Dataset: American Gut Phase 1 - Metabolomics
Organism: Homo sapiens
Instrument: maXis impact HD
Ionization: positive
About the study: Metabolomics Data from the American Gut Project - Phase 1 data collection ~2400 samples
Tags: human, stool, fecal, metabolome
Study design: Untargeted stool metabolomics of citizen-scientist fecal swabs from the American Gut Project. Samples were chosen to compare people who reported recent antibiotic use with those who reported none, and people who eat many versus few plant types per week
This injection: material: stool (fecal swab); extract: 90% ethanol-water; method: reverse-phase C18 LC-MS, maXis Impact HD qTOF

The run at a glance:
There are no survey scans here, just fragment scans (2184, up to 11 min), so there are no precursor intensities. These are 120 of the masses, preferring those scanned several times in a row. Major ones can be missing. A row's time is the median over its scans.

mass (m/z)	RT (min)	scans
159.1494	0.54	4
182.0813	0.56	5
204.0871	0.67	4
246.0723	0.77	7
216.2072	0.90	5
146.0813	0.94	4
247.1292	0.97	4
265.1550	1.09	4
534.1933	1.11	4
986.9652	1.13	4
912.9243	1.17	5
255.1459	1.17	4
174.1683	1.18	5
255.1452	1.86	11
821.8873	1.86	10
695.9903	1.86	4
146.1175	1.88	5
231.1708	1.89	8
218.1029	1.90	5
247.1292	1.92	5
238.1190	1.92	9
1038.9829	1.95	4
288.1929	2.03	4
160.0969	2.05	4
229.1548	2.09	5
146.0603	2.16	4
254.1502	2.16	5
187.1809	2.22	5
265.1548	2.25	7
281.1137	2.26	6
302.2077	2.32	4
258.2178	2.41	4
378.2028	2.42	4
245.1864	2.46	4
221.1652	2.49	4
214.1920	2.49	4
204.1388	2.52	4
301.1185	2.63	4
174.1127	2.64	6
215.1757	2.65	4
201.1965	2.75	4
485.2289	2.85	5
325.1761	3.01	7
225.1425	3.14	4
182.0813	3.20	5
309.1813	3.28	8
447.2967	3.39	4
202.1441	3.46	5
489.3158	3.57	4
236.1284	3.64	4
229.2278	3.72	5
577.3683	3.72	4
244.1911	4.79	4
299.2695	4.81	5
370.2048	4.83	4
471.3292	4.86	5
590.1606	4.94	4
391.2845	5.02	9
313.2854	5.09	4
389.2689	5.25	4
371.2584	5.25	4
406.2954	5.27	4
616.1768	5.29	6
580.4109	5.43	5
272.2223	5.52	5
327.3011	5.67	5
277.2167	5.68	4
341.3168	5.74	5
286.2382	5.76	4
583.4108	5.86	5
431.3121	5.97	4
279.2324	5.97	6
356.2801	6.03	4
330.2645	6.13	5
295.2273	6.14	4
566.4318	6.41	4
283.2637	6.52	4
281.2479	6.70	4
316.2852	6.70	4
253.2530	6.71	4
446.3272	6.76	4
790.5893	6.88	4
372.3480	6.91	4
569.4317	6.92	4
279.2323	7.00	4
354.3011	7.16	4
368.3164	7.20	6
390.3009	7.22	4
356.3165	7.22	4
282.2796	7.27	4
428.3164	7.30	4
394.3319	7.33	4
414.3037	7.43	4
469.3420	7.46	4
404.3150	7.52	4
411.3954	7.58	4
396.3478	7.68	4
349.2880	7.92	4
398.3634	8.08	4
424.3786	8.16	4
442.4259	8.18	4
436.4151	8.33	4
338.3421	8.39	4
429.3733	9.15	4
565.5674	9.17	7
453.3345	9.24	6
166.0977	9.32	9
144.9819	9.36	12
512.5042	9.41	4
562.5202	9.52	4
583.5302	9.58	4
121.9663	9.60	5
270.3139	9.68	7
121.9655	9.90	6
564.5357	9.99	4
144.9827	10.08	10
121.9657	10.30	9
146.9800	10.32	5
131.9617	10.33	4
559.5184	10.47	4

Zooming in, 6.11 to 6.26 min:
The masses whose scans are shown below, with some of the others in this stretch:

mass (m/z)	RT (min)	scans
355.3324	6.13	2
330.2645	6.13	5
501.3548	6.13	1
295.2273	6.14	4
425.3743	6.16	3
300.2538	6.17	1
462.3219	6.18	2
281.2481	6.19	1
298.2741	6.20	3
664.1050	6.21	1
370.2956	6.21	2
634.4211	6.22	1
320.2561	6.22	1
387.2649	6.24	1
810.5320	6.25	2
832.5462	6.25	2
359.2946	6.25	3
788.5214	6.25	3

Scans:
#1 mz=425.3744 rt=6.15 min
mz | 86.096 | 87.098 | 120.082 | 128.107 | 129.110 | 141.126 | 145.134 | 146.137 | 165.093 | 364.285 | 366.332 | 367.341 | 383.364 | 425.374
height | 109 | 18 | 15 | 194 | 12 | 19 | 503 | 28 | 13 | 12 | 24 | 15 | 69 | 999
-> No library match. Tentative formulas, best first: C25H49N2O3+ 0.66. The first would be C25H48N2O3 as [M+H]+. Mass differences fit C2H2O to 383.364. Low-mass fragments fit 145.134 C7H17N2O+, 128.107 C7H14NO+, 86.096 C5H12N+.

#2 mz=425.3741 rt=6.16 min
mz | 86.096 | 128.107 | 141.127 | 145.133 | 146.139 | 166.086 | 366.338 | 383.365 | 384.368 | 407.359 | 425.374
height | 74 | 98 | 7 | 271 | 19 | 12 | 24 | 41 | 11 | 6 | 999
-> Ion C25H49N2O3+, likely [M+H]+ of C25H48N2O3; structure open. (p = 0.91)

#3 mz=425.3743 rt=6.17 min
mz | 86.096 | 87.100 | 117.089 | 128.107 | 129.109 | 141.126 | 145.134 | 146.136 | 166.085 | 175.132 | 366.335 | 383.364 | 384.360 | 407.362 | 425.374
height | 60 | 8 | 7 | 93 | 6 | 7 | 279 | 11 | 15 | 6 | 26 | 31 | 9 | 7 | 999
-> Ion C25H49N2O3+, likely [M+H]+ of C25H48N2O3; structure open. (p = 0.91)

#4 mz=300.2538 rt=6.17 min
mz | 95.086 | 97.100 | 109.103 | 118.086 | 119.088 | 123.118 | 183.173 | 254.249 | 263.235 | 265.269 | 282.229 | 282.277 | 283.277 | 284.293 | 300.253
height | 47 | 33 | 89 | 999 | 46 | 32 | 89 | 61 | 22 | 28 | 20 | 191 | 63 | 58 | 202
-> Ion formula probably C17H34NO3+. (p = 0.72) Likely class: Carboxylic acids and derivatives. This scan alone may not settle the call.

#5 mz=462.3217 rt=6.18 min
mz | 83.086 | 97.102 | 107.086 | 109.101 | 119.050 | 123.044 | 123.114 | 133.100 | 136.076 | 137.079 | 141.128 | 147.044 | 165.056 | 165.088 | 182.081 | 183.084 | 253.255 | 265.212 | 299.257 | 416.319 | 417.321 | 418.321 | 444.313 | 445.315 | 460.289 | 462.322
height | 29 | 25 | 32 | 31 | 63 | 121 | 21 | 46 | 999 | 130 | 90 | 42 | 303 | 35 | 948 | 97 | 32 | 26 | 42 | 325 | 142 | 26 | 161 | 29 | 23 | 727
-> Fragments: 182.081 C9H12NO3+, 147.044 C9H7O2+, 141.128 C9H17O+, 136.076 C8H10NO+, 133.100 C10H13+, 123.044 C7H7O2+. Ion C27H44NO5+, likely [M+H]+ of C27H43NO5; structure open. (p = 0.95) Likely class: Carboxylic acids and derivatives.

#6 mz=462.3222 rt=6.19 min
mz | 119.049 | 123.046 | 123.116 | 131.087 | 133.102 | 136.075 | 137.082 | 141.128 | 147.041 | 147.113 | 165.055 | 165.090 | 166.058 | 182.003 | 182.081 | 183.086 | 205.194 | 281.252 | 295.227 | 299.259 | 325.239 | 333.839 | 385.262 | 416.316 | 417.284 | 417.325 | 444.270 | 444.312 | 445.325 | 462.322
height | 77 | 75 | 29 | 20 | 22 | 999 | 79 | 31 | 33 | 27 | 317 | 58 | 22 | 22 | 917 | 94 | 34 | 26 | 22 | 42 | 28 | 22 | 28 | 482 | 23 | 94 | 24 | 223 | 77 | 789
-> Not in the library, but it fragments like 3-hydroxyhexadecanoyl tyrosine (CCCCCCCCCCCCCC(O)CC(=O)NC(Cc1ccc(O)cc1)C(=O)O) offset by +26.0157 = +C2H2. 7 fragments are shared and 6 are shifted. Ion C27H44NO5+, neutral C27H43NO5. The formula is firmer than the structure.

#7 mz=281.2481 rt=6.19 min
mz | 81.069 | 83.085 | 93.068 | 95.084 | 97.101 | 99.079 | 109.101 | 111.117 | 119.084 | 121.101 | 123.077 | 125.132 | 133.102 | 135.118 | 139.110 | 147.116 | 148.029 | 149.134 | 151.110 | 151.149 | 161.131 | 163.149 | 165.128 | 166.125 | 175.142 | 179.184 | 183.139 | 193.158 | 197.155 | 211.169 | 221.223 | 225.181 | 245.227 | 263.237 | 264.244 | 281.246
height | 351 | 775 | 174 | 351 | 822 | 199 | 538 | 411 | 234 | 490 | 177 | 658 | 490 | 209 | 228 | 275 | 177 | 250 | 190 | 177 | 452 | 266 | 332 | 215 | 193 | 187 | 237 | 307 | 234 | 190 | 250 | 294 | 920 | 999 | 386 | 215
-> Ion C18H33O2+, likely [M+H]+ of C18H32O2; structure open. (p = 0.80)

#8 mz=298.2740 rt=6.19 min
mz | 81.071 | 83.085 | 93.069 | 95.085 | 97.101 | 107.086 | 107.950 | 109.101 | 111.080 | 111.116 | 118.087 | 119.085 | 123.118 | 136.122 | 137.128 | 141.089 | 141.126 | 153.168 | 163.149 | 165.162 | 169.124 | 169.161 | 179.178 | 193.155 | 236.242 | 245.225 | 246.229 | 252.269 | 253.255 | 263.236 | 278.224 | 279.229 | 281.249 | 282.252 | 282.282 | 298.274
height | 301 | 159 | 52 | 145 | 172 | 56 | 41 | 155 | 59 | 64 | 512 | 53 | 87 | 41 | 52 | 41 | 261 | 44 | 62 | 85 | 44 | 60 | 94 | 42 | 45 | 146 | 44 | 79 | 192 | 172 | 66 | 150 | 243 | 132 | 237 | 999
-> Comes out with scan 7, and the two masses fit one molecule, C18H32O2, as [M+H]+ there and [M+NH4]+ here. That would make the ion C18H36NO2+.

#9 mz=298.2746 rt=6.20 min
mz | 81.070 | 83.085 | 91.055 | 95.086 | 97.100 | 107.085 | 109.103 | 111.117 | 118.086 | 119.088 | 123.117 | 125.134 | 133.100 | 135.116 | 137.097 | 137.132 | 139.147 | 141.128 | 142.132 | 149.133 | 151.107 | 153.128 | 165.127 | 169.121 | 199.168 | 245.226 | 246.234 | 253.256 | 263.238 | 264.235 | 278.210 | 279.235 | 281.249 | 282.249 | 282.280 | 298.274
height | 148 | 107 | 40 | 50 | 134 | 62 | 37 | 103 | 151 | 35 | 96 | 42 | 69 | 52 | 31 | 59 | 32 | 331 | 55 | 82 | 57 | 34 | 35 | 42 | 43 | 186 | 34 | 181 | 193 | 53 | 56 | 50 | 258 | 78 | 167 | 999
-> Elutes with scan 7, and the two masses fit one molecule, C18H32O2, as [M+H]+ there and [M+NH4]+ here. The ion is then C18H36NO2+.

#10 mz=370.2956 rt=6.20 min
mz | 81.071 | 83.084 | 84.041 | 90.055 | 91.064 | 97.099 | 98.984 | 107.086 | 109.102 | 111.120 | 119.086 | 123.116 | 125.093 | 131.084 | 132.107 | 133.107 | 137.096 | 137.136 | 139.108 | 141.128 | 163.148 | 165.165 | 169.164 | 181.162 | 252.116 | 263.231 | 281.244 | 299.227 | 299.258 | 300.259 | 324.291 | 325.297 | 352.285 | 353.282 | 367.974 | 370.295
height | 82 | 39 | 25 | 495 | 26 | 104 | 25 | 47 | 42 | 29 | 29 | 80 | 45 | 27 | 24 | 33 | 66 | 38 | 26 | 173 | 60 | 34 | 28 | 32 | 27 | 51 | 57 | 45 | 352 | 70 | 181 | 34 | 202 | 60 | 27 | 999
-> Assigned product ions: 352.285 C21H38NO3+, 324.291 C20H38NO2+, 299.258 C18H35O3+, 141.128 C9H17O+, 137.096 C9H13O+, 90.055 C3H8NO2+. Ion formula C21H40NO4+; adduct and structure open. (p = 0.99)

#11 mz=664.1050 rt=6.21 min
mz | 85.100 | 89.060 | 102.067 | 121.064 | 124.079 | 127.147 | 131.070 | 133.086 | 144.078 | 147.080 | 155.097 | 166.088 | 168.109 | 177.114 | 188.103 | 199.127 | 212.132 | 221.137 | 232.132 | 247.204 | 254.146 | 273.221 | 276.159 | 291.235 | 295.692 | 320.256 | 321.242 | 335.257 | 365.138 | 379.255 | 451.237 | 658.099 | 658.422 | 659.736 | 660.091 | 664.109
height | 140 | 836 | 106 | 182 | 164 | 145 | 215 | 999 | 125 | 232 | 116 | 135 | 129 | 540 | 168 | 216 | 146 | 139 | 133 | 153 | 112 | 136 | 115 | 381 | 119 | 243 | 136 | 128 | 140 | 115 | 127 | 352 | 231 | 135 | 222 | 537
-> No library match. No confident formula. Low-mass fragments fit 147.080 C10H11O+, 133.086 C6H13O3+, 131.070 C6H11O3+, 89.060 C4H9O2+.

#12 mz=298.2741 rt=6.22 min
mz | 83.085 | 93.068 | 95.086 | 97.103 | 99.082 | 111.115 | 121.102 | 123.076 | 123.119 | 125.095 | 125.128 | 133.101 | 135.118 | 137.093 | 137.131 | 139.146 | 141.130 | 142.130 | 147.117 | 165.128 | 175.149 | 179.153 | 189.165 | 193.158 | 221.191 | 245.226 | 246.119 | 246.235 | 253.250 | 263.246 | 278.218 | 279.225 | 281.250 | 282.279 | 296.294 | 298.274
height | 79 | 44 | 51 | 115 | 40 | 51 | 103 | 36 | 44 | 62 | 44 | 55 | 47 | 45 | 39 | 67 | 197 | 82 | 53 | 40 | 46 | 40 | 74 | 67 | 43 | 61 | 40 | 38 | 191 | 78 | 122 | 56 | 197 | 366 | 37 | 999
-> Comes out with scan 7, and together they fit one molecule, C18H32O2, as [M+H]+ there and [M+NH4]+ here. So this ion is probably C18H36NO2+.

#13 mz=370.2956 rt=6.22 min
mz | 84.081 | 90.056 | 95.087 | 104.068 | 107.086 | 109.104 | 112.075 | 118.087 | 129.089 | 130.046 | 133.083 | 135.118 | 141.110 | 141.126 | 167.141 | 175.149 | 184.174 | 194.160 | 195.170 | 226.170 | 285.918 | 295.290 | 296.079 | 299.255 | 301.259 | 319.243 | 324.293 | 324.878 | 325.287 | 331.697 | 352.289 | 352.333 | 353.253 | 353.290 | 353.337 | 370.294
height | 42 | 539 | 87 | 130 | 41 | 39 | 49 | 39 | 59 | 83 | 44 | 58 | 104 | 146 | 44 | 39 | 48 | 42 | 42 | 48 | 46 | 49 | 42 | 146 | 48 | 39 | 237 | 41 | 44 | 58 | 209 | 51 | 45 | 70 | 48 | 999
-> Ion formula C21H40NO4+; adduct and structure open.

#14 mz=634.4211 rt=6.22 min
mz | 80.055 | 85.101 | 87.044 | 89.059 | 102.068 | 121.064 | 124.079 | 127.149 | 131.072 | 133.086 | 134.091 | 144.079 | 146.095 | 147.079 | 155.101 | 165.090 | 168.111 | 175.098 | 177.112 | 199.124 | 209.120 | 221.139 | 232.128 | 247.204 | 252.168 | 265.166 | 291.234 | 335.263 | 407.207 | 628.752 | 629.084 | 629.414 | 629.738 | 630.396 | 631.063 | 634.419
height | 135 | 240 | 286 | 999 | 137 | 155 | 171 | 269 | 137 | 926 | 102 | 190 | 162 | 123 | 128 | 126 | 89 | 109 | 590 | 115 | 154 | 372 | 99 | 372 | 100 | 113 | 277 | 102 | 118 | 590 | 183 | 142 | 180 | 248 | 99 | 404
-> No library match. No confident formula. Low-mass fragments fit 133.086 C6H13O3+, 89.059 C4H9O2+, 87.044 C4H7O2+, 85.101 C6H13+.

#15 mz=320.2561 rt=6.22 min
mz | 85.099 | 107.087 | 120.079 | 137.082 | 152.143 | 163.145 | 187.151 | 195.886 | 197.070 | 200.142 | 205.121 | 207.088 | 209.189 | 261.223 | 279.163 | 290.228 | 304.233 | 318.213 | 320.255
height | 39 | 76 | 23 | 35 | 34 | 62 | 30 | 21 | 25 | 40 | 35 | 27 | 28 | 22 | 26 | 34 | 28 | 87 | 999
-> Ion formula C18H35NNaO2+; adduct and structure open. Another ion of the same compound would help confirm this.

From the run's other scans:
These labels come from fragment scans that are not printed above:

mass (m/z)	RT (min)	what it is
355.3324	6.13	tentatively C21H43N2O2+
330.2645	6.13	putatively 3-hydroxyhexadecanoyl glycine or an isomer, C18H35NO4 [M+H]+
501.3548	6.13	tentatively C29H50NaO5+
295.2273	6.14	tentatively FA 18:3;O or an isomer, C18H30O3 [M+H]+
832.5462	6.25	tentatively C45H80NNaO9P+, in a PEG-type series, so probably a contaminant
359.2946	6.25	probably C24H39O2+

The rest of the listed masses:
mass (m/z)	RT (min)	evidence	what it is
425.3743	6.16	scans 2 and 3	probably C25H48N2O3 [M+H]+
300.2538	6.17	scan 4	tentatively C17H34NO3+
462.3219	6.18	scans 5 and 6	probably C27H43NO5 [M+H]+
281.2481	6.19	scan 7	probably C18H32O2 [M+H]+
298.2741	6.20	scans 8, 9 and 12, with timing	probably [M+NH4]+ of the molecule that gives 281.2481 (C18H32O2)
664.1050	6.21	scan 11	unknown
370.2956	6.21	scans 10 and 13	C21H40NO4+
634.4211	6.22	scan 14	unknown
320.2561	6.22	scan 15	probably C18H35NNaO2+
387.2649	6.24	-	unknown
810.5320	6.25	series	probably a PEG-type polymer or detergent, in a series with steps of C2H4O
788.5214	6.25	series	probably a PEG-type polymer or detergent, in a series with steps of C2H4O

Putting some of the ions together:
- At 6.19 min, 2 masses probably come from one molecule, C18H32O2: 281.2481 [M+H]+ and 298.2741 [M+NH4]+.